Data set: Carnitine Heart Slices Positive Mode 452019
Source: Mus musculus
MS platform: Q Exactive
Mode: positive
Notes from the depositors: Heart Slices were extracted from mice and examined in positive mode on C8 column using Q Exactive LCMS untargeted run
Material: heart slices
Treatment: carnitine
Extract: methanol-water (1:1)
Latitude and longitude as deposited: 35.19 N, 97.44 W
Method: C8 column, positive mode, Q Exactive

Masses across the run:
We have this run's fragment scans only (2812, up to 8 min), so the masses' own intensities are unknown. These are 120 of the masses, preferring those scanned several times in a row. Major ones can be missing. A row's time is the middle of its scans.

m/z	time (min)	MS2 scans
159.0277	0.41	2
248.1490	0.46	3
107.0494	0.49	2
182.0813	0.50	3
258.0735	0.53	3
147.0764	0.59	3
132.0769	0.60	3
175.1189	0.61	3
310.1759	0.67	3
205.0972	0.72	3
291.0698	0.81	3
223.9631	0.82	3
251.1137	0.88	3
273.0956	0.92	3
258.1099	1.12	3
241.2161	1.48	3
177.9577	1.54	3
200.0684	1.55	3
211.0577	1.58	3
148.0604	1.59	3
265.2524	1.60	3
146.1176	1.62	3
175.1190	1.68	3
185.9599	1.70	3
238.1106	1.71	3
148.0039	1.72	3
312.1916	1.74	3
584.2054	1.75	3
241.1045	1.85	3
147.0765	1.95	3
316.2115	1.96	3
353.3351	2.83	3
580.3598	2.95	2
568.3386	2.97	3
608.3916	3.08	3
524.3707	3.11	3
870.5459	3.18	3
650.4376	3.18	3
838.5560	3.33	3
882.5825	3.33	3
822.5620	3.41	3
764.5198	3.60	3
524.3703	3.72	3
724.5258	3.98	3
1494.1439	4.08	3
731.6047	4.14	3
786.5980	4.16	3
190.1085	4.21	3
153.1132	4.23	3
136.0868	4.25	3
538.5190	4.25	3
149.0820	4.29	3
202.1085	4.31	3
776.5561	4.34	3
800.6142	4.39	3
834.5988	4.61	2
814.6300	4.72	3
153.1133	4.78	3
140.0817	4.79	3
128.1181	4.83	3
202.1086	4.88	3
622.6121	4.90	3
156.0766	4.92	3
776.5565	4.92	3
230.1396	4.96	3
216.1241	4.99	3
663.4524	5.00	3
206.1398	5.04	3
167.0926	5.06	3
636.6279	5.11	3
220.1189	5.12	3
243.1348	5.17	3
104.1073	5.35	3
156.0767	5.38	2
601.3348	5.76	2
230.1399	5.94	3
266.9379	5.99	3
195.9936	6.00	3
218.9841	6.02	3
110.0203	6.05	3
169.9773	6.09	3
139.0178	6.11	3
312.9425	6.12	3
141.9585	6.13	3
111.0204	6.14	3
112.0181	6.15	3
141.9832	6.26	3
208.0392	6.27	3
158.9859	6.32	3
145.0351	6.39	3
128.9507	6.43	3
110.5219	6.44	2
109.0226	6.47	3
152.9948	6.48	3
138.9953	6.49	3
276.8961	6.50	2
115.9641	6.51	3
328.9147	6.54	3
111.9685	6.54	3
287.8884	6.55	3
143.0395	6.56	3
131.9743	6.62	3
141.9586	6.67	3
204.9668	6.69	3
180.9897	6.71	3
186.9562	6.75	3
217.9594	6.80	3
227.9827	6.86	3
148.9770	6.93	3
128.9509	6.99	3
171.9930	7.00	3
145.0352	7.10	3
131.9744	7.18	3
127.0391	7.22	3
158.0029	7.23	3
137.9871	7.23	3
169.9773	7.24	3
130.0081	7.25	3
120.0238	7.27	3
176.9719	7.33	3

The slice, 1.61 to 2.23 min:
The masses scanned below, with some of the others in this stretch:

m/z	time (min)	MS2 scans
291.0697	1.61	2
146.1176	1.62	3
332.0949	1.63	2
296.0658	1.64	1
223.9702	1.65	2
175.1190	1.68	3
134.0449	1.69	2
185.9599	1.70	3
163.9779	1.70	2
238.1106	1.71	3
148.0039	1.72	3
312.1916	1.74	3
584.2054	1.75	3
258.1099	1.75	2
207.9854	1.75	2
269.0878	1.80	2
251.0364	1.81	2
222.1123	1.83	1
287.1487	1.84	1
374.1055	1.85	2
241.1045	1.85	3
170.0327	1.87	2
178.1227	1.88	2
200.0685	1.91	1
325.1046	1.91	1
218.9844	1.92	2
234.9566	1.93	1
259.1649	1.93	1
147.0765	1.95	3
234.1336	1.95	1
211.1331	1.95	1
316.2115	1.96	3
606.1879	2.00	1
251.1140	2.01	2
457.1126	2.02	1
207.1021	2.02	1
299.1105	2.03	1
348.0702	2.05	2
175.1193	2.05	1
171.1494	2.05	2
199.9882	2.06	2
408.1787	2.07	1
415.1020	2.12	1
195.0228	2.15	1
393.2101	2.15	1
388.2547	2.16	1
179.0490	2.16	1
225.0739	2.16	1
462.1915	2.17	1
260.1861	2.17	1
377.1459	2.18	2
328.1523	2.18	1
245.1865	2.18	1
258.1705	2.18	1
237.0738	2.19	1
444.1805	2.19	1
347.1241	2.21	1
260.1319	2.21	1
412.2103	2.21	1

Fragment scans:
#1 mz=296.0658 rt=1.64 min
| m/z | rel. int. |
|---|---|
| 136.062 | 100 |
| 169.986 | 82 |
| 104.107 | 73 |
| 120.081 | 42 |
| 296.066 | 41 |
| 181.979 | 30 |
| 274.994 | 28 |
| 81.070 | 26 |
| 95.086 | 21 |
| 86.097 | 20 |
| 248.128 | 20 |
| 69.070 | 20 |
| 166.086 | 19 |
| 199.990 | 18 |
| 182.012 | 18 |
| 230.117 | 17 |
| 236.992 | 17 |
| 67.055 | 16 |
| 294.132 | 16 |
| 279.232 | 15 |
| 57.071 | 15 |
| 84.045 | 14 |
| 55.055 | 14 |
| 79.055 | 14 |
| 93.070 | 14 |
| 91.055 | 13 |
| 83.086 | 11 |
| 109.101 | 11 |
Best ion formula, uncertain: C8H20KNO6P+. Another ion of the same compound would help confirm this.

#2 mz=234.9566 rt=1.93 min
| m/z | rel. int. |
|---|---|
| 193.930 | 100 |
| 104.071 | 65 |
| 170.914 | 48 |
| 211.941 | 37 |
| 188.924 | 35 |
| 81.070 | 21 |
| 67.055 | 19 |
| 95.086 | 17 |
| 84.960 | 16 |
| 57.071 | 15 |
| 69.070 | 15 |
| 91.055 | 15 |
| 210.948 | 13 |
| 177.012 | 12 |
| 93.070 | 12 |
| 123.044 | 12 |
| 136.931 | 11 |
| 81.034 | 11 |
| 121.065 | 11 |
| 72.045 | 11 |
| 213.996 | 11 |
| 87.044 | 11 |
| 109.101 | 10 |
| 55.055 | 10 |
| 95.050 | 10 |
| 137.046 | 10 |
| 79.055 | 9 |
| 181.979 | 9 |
Reads as iron adduct ion (FeC5H8N2O3Cl+). This scan alone may not settle the call. Confidence 0.77.

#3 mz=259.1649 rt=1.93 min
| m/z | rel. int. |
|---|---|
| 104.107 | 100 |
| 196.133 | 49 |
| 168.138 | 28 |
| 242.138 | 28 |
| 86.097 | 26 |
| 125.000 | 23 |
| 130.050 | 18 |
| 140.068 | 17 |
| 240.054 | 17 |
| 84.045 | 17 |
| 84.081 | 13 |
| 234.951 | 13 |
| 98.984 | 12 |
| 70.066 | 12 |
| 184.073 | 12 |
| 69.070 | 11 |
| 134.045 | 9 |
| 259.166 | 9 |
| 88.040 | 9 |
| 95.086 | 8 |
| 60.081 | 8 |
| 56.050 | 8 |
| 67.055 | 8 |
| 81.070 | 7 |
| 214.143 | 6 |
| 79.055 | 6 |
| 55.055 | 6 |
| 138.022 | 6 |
Best ion formula, uncertain: C12H23N2O4+. Confidence 0.77.
Annotated peaks: 55.055 = C4H7+ | 56.050 = C3H6N+ | 60.081 = C3H10N+ | 67.055 = C5H7+ | 69.070 = C5H9+ | 70.066 = C4H8N+ | 79.055 = C6H7+ | 81.070 = C6H9+ | 84.045 = C4H6NO+ | 84.081 = C5H10N+ | 86.097 = C5H12N+ | 88.040 = C3H6NO2+ | 95.086 = C7H11+ | 104.107 = C5H14NO+ | 130.050 = C5H8NO3+ | 134.045 = C4H8NO4+ | 168.138 = C10H18NO+ (loss of C2H5NO3) | 196.133 = C11H18NO2+ (loss of CH5NO2) | 214.143 = C11H20NO3+ (loss of CH3NO) | 259.166 = precursor

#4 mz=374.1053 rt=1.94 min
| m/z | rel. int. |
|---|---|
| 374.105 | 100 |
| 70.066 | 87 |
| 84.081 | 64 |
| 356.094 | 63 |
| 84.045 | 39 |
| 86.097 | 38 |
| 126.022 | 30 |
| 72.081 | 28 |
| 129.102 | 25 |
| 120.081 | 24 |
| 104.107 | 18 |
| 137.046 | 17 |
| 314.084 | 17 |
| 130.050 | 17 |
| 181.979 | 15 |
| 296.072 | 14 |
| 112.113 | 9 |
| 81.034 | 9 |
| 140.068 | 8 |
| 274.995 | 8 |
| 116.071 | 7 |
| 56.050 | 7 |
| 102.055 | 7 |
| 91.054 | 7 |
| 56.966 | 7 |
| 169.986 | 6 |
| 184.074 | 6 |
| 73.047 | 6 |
Tentatively CC(=O)NC1C(O)CC(O)(C(=O)O)OC1C(O)C(CO)OC(C)=O or a related isomer (C13H21NO10, [M+Na]+). This scan alone may not settle the call. Confidence 0.51.
Annotated peaks: 56.050 = C3H6N+ | 70.066 = C4H8N+ | 72.081 = C4H10N+ | 81.034 = C5H5O+ | 84.045 = C4H6NO+ | 84.081 = C5H10N+ | 86.097 = C5H12N+ | 91.054 = C7H7+ | 102.055 = C4H8NO2+ | 104.107 = C5H14NO+ | 112.113 = C7H14N+ | 116.071 = C5H10NO2+ | 120.081 = C8H10N+ | 130.050 = C5H8NO3+ | 140.068 = C5H11NNaO2+ | 356.094 = C13H19NNaO9+ (loss of H2O) | 374.105 = precursor

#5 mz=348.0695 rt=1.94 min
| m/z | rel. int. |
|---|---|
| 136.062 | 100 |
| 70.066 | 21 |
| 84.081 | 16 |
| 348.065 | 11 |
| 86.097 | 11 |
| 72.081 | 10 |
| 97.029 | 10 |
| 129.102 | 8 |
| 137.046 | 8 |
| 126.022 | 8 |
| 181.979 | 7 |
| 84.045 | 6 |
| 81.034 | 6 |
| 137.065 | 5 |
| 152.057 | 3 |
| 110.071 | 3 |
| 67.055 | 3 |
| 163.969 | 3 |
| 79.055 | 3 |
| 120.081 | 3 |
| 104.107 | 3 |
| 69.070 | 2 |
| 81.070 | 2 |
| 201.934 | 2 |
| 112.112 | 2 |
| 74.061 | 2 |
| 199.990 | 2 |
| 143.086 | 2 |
[M+H]+ of C10H14N5O7P, probably adenosine 5'-monophosphate, Nc1ncnc2c1ncn2C1OC(COP(=O)(O)O)C(O)C1O. Confidence 0.75. Likely class: Purine nucleotides.
Candidates for C10H14N5O7P [M+H]+, with the chance of each: adenosine 5'-monophosphate, Nc1ncnc2c1ncn2C1OC(COP(=O)(O)O)C(O)C1O, p=0.75 | 2'-Adenylic acid, Nc1ncnc2c1ncn2C1OC(CO)C(O)C1OP(=O)(O)O, p=0.03 | none of these, p=0.22
Annotated peaks: 70.066 = C4H8N+ | 72.081 = C4H10N+ | 81.034 = C5H5O+ | 84.045 = C4H6NO+ | 84.081 = C5H10N+ | 86.097 = C5H12N+ | 97.029 = C5H5O2+ | 129.102 = C6H13N2O+ | 137.046 = C5H5N4O+

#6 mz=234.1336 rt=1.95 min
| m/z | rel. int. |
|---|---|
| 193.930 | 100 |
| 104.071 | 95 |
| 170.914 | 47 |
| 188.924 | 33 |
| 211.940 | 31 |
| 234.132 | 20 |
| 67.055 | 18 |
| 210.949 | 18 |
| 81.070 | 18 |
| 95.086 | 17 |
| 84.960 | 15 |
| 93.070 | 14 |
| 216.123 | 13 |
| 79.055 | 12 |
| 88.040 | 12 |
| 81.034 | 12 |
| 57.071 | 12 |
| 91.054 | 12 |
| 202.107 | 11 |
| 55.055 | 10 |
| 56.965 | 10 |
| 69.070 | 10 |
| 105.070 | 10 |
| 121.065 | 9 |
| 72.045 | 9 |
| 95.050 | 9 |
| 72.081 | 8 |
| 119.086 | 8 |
Best ion formula, uncertain: C10H20NO5+. This spectrum alone may not be enough to confirm it.

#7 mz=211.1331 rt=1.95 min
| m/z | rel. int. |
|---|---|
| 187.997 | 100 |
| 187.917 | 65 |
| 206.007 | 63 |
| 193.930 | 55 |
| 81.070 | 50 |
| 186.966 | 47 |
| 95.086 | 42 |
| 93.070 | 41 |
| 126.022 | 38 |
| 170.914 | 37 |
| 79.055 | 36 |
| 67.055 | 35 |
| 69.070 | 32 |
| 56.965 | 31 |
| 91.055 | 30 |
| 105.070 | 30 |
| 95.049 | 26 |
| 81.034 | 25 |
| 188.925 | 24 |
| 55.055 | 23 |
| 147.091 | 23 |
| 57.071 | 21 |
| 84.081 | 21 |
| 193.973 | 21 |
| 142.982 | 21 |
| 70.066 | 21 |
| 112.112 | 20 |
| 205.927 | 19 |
Low-mass fragments fit 105.070 C8H9+, 95.086 C7H11+, 95.049 C6H7O+, 93.070 C7H9+, 91.055 C7H7+, 81.070 C6H9+, 81.034 C5H5O+, 79.055 C6H7+, 69.070 C5H9+, 67.055 C5H7+, 57.071 C4H9+, 55.055 C4H7+. Often a marker: 91.055 (benzyl or tropylium); isomers are possible. No confident formula. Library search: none.

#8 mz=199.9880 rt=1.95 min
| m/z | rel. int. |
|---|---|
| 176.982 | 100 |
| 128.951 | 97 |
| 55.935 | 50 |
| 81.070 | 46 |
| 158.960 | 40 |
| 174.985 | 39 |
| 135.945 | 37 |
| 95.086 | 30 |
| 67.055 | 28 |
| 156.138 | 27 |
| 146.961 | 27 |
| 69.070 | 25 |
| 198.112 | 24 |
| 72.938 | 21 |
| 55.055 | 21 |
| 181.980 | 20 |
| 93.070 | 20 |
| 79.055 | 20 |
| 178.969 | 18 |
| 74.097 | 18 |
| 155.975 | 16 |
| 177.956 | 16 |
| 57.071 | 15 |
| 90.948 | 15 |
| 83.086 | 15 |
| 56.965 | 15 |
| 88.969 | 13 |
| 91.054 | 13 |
Reads as inorganic or metal-containing ion. This scan alone may not settle the call. Confidence 0.78.

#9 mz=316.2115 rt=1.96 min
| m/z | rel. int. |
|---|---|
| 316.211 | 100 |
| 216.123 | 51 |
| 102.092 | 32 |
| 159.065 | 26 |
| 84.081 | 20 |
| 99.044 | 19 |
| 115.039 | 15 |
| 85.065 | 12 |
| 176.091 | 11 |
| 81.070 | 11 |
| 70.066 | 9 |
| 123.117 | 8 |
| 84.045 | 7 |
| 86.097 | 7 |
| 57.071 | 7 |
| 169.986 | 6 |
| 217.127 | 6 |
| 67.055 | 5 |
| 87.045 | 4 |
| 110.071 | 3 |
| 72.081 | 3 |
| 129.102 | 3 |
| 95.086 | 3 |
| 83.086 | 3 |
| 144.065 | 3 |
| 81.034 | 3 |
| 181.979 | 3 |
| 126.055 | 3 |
Tentatively COC(=O)CCC(=O)OCCN1C(C)(C)CC(O)CC1(C)C (C16H29NO5, [M+H]+). Confidence 0.52.
Candidates for C16H29NO5 [M+H]+, with the chance of each: COC(=O)CCC(=O)OCCN1C(C)(C)CC(O)CC1(C)C, p=0.52 | CC1(C)CC(O)CC(C)(C)N1CCOC(=O)CCCC(=O)O (in silico), p=0.04 | none of these, p=0.44
Annotated peaks: 57.071 = C4H9+ | 67.055 = C5H7+ | 70.066 = C4H8N+ | 72.081 = C4H10N+ | 81.034 = C5H5O+ | 81.070 = C6H9+ | 83.086 = C6H11+ | 84.045 = C4H6NO+ | 84.081 = C5H10N+ | 85.065 = C5H9O+ | 86.097 = C5H12N+ | 87.045 = C4H7O2+ | 95.086 = C7H11+ | 99.044 = C5H7O2+ | 102.092 = C5H12NO+ | 115.039 = C5H7O3+ | 123.117 = C9H15+ | 126.055 = C6H8NO2+ | 144.065 = C6H10NO3+ | 159.065 = C7H11O4+ | 176.091 = C7H14NO4+ | 216.123 = C10H18NO4+ | 316.211 = precursor

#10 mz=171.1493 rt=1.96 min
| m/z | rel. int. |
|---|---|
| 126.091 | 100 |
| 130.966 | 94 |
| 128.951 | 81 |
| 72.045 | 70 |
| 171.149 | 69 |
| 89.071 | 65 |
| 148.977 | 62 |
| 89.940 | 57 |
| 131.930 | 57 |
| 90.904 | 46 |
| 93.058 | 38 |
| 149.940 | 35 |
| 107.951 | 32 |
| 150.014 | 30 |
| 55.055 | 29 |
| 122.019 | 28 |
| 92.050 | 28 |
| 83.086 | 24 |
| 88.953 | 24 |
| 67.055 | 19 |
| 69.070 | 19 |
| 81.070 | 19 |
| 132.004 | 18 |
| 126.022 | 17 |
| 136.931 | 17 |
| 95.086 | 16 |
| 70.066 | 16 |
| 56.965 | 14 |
Best ion formula, uncertain: C9H19N2O+. This scan alone may not settle the call.

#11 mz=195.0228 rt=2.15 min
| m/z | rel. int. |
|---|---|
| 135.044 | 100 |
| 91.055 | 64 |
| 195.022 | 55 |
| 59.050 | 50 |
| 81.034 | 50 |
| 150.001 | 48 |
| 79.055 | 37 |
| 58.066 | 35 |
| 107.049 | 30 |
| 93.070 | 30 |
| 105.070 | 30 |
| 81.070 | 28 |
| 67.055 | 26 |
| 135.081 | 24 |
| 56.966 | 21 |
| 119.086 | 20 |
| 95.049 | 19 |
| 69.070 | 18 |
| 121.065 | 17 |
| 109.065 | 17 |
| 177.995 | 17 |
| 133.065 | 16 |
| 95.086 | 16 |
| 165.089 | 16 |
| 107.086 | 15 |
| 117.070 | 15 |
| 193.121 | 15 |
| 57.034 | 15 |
Low-mass fragments fit 107.049 C7H7O+, 95.049 C6H7O+, 91.055 C7H7+, 81.034 C5H5O+, 79.055 C6H7+, 67.055 C5H7+, 57.034 C3H5O+. Often a marker: 91.055 (benzyl or tropylium); isomers are possible. Tentative formulas, best first: C8H7N2O2S+ 0.33. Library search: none.

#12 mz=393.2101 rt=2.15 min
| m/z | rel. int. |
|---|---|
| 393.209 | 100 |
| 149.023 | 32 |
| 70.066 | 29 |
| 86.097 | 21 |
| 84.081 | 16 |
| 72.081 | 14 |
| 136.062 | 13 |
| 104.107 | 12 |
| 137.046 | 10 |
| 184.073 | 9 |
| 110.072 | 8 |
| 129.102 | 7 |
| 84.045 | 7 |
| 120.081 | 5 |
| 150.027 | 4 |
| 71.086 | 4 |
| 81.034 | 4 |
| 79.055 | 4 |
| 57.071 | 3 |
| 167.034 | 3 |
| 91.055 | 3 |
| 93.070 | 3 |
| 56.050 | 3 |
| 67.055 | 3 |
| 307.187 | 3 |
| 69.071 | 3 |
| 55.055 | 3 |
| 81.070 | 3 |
Low-mass fragments fit 120.081 C8H10N+, 110.072 C5H8N3+, 104.107 C5H14NO+, 93.070 C7H9+, 91.055 C7H7+, 86.097 C5H12N+, 84.081 C5H10N+, 84.045 C4H6NO+, 81.070 C6H9+, 81.034 C5H5O+, 79.055 C6H7+, 72.081 C4H10N+, 71.086 C5H11+, 70.066 C4H8N+, 69.071 C5H9+, 67.055 C5H7+, 57.071 C4H9+, 56.050 C3H6N+, 55.055 C4H7+. Often a marker: 120.081 (phenylalanine immonium), 110.072 (histidine immonium), 104.107 (choline); isomers are possible. No confident formula. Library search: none.

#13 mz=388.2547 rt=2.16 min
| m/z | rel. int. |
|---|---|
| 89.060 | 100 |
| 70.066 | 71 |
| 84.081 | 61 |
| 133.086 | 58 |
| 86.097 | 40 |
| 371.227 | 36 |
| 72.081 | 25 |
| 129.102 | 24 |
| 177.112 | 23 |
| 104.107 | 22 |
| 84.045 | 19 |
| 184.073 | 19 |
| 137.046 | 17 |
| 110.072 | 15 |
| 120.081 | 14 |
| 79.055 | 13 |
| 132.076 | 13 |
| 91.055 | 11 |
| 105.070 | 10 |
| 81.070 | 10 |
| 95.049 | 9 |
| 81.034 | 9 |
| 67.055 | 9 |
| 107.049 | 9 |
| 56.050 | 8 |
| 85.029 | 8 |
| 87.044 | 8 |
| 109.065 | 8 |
Composition C16H38NO9+; not identified further. Confidence 0.94. Likely class: Organooxygen compounds. This scan alone may not settle the call.
Annotated peaks: 67.055 = C5H7+ | 79.055 = C6H7+ | 81.034 = C5H5O+ | 81.070 = C6H9+ | 85.029 = C4H5O2+ | 87.044 = C4H7O2+ | 89.060 = C4H9O2+ | 91.055 = C7H7+ | 95.049 = C6H7O+ | 105.070 = C8H9+ | 107.049 = C7H7O+ | 109.065 = C7H9O+ | 133.086 = C6H13O3+ | 137.046 = C4H9O5+ | 177.112 = C8H17O4+ | 371.227 = C16H35O9+ (loss of NH3)

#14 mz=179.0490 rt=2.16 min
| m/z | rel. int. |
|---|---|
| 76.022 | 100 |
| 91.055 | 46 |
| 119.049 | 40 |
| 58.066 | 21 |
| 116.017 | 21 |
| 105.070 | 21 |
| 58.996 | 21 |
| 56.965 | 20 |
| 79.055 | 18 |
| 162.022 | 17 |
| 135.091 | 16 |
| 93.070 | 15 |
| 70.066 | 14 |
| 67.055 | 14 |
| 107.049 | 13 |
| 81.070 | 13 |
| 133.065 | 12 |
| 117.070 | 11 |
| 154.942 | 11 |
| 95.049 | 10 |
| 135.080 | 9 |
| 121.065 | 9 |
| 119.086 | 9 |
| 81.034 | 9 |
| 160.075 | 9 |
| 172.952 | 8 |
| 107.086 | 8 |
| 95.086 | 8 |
Likely Cys-gly, NC(CS)C(=O)NCC(=O)O or a close isomer (C5H10N2O3S, [M+H]+).

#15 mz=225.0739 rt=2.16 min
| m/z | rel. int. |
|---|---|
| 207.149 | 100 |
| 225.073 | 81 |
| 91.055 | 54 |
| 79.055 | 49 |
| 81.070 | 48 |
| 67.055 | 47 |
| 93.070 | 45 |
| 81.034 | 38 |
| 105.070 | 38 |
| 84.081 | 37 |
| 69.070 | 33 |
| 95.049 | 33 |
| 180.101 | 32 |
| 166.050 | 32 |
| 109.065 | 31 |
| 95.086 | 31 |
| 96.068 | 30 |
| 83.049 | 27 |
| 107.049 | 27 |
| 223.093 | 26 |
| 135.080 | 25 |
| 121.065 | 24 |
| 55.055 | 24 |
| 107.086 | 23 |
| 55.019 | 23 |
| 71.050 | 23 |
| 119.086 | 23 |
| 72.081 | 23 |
Low-mass fragments fit 119.086 C9H11+, 109.065 C7H9O+, 95.086 C7H11+, 95.049 C6H7O+, 93.070 C7H9+, 83.049 C5H7O+, 81.070 C6H9+, 81.034 C5H5O+, 79.055 C6H7+, 72.081 C4H10N+, 71.050 C4H7O+, 69.070 C5H9+, 67.055 C5H7+, 55.055 C4H7+, 55.019 C3H3O+. No confident formula. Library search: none.

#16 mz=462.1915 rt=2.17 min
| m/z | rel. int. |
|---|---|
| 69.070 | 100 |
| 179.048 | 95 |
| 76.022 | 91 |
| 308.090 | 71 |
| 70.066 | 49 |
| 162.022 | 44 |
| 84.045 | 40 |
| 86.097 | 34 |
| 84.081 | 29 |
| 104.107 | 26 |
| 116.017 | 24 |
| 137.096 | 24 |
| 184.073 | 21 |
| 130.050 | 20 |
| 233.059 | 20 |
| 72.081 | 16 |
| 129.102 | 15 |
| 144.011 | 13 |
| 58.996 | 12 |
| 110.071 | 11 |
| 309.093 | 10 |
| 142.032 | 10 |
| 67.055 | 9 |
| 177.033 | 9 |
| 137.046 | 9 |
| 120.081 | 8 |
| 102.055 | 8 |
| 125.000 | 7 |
Best ion formula, uncertain: C19H32N3O8S+. Another ion of the same compound would help confirm this. Confidence 0.52.
Annotated peaks: 58.996 = C2H3S+ | 67.055 = C5H7+ | 69.070 = C5H9+ | 70.066 = C4H8N+ | 72.081 = C4H10N+ | 76.022 = C2H6NS+ | 84.045 = C4H6NO+ | 84.081 = C5H10N+ | 86.097 = C5H12N+ | 102.055 = C4H8NO2+ | 104.107 = C5H14NO+ | 110.071 = C5H8N3+ | 116.017 = C4H6NOS+ | 120.081 = C8H10N+ | 129.102 = C6H13N2O+ | 130.050 = C5H8NO3+ | 137.096 = C9H13O+ | 142.032 = C6H8NOS+ | 144.011 = C5H6NO2S+ | 177.033 = C5H9N2O3S+ | 308.090 = C10H18N3O6S+

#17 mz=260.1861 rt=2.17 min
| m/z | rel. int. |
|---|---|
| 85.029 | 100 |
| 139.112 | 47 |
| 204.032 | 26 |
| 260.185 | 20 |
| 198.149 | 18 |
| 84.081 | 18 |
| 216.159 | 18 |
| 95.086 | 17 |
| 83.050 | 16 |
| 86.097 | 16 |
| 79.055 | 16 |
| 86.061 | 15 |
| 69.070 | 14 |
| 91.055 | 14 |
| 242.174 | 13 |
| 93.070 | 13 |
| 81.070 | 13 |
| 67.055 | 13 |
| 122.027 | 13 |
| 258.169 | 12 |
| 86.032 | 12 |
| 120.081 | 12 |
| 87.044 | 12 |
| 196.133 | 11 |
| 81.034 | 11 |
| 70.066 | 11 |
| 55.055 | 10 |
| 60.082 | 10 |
Best ion formula, uncertain: C13H26NO4+. Confidence 0.54.
Annotated peaks: 55.055 = C4H7+ | 60.082 = C3H10N+ | 67.055 = C5H7+ | 69.070 = C5H9+ | 70.066 = C4H8N+ | 79.055 = C6H7+ | 81.034 = C5H5O+ | 81.070 = C6H9+ | 83.050 = C5H7O+ | 84.081 = C5H10N+ | 85.029 = C4H5O2+ | 86.061 = C4H8NO+ | 86.097 = C5H12N+ | 87.044 = C4H7O2+ | 91.055 = C7H7+ | 93.070 = C7H9+ | 95.086 = C7H11+ | 120.081 = C8H10N+ | 139.112 = C9H15O+ | 198.149 = C11H20NO2+ (loss of C2H6O2) | 216.159 = C11H22NO3+ (loss of C2H4O) | 260.185 = precursor

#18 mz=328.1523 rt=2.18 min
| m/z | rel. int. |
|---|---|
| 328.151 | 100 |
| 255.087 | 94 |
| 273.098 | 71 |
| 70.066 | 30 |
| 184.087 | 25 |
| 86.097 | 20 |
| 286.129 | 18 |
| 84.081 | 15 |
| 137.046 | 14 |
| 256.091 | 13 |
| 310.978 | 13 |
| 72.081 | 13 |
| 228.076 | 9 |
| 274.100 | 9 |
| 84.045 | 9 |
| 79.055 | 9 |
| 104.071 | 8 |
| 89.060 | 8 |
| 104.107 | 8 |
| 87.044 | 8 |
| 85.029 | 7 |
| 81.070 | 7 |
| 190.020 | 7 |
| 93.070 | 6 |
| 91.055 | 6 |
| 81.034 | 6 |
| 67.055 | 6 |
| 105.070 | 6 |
Low-mass fragments fit 105.070 C8H9+, 104.107 C5H14NO+, 104.071 C4H10NO2+, 93.070 C7H9+, 91.055 C7H7+, 89.060 C4H9O2+, 87.044 C4H7O2+, 86.097 C5H12N+, 85.029 C4H5O2+, 84.081 C5H10N+, 84.045 C4H6NO+, 81.070 C6H9+, 81.034 C5H5O+, 79.055 C6H7+, 72.081 C4H10N+, 70.066 C4H8N+, 67.055 C5H7+. Often a marker: 84.081 (lysine or pipecolate immonium), 70.066 (proline immonium); isomers are possible. No confident formula. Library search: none.

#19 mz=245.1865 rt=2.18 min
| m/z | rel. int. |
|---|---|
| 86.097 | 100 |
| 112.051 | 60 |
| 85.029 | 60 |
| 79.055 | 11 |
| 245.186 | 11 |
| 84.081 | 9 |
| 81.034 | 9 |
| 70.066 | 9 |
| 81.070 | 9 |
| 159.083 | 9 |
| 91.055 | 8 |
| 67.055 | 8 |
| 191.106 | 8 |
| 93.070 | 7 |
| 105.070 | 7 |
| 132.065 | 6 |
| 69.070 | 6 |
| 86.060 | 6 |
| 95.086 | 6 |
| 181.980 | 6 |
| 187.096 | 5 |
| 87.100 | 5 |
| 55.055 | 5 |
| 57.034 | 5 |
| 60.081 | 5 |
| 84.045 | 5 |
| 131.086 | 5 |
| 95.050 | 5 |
Best ion formula, uncertain: C12H25N2O3+. This spectrum alone may not be enough to confirm it. Confidence 0.57.
Annotated peaks: 55.055 = C4H7+ | 57.034 = C3H5O+ | 60.081 = C3H10N+ | 67.055 = C5H7+ | 69.070 = C5H9+ | 70.066 = C4H8N+ | 79.055 = C6H7+ | 81.034 = C5H5O+ | 81.070 = C6H9+ | 84.045 = C4H6NO+ | 84.081 = C5H10N+ | 85.029 = C4H5O2+ | 86.060 = C4H8NO+ | 86.097 = C5H12N+ | 91.055 = C7H7+ | 93.070 = C7H9+ | 95.050 = C6H7O+ | 95.086 = C7H11+ | 105.070 = C8H9+ | 131.086 = C10H11+ | 132.065 = C5H10NO3+ | 245.186 = precursor

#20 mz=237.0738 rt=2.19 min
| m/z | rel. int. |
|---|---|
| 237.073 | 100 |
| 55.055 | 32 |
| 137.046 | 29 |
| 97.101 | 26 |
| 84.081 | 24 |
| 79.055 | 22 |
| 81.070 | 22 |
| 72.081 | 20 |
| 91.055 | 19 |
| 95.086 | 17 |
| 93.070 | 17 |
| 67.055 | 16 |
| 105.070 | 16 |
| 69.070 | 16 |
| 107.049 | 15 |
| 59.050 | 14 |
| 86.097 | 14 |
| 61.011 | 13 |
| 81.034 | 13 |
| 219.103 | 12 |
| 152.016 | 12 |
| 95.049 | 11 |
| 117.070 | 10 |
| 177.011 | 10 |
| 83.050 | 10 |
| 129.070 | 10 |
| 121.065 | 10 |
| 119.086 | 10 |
Low-mass fragments fit 129.070 C10H9+, 107.049 C7H7O+, 105.070 C8H9+, 97.101 C7H13+, 95.086 C7H11+, 95.049 C6H7O+, 93.070 C7H9+, 91.055 C7H7+, 86.097 C5H12N+, 84.081 C5H10N+, 83.050 C5H7O+, 81.070 C6H9+, 81.034 C5H5O+, 79.055 C6H7+, 72.081 C4H10N+, 69.070 C5H9+, 67.055 C5H7+, 59.050 C3H7O+, 55.055 C4H7+. Often a marker: 91.055 (benzyl or tropylium), 86.097 (leucine or isoleucine immonium), 84.081 (lysine or pipecolate immonium); isomers are possible. No confident formula. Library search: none.

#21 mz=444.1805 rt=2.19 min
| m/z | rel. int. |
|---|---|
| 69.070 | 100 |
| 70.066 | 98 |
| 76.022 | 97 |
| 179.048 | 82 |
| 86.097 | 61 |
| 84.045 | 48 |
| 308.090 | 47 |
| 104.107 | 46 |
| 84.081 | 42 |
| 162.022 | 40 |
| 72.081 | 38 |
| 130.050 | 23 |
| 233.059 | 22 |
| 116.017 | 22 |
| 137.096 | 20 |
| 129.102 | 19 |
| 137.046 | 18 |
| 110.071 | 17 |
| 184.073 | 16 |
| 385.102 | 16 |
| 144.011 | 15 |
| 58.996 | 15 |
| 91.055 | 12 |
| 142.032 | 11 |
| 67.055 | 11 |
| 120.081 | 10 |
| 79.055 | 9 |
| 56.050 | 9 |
Ion C19H30N3O7S+, likely [M+H]+ of C19H29N3O7S; structure open. Confidence 0.82.
Candidates for C19H29N3O7S [M+H]+, with the chance of each: CCCCC=CC=CC(=O)NC(CCC(=O)NC(CS)C(=O)NCC(=O)O)C(=O)O (in silico), p=0.20 | none of these, p=0.80
Annotated peaks: 56.050 = C3H6N+ | 58.996 = C2H3S+ | 67.055 = C5H7+ | 69.070 = C5H9+ | 70.066 = C4H8N+ | 72.081 = C4H10N+ | 76.022 = C2H6NS+ | 79.055 = C6H7+ | 84.045 = C4H6NO+ | 84.081 = C5H10N+ | 86.097 = C5H12N+ | 91.055 = C7H7+ | 104.107 = C5H14NO+ | 110.071 = C5H8N3+ | 116.017 = C4H6NOS+ | 120.081 = C8H10N+ | 129.102 = C6H13N2O+ | 130.050 = C5H8NO3+ | 137.046 = C4H9O5+ | 137.096 = C9H13O+ | 142.032 = C6H8NOS+ | 144.011 = C5H6NO2S+ | 179.048 = C5H11N2O3S+ | 308.090 = C10H18N3O6S+

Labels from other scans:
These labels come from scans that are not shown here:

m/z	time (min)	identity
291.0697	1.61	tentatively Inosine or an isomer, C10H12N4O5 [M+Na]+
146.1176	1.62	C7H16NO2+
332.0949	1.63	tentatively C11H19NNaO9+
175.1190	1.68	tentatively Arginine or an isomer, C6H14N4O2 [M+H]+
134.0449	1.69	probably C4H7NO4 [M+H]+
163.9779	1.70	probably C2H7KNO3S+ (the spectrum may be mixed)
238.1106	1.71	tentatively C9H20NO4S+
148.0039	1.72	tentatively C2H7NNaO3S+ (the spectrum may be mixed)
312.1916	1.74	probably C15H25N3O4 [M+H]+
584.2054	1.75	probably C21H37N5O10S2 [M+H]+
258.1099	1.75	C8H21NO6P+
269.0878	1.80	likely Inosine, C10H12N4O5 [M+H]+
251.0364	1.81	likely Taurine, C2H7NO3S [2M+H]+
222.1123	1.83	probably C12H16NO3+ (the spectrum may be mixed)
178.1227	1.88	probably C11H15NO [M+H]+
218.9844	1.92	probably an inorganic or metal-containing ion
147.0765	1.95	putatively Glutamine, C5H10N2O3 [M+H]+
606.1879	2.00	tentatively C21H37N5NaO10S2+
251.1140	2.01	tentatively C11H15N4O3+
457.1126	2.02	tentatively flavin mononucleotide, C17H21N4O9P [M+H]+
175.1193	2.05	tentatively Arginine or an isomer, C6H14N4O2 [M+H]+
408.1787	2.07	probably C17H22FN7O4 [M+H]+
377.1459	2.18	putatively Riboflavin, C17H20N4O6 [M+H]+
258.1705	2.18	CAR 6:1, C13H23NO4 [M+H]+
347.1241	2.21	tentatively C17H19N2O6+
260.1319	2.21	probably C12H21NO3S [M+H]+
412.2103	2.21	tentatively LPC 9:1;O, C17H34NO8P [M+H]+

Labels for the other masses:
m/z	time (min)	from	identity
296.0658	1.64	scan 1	tentatively C8H20KNO6P+
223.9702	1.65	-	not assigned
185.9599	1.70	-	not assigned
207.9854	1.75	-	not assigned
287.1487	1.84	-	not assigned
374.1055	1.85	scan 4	tentatively CC(=O)NC1C(O)CC(O)(C(=O)O)OC1C(O)C(CO)OC(C)=O or an isomer, C13H21NO10 [M+Na]+
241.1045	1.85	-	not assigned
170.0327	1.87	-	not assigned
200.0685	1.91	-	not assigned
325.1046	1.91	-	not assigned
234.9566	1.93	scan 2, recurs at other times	probably an iron adduct ion (perhaps background, or a peak's tail)
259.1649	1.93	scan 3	tentatively C12H23N2O4+
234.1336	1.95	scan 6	tentatively C10H20NO5+
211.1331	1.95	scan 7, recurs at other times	not assigned (perhaps background, or a peak's tail)
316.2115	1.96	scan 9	tentatively COC(=O)CCC(=O)OCCN1C(C)(C)CC(O)CC1(C)C, C16H29NO5 [M+H]+, usually a lab contaminant
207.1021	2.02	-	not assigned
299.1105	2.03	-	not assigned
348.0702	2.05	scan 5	likely adenosine 5'-monophosphate, C10H14N5O7P [M+H]+
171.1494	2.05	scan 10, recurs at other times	tentatively C9H19N2O+ (perhaps background, or a peak's tail)
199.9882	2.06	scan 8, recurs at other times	probably an inorganic or metal-containing ion (perhaps background, or a peak's tail)
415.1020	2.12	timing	probably [M+K]+ of the molecule that gives 377.1459 (putatively Riboflavin)
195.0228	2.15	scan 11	not assigned
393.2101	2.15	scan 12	not assigned
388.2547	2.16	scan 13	probably C16H38NO9+
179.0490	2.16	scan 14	likely Cys-gly or an isomer, C5H10N2O3S [M+H]+
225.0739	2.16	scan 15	not assigned
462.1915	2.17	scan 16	tentatively C19H32N3O8S+
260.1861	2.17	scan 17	tentatively C13H26NO4+
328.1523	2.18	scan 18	not assigned
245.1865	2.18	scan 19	tentatively C12H25N2O3+
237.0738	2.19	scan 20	not assigned
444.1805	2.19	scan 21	probably C19H29N3O7S [M+H]+

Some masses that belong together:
- At 2.18 min, 2 masses probably come from one molecule, putatively Riboflavin (C17H20N4O6): 377.1459 [M+H]+ and 415.1020 [M+K]+.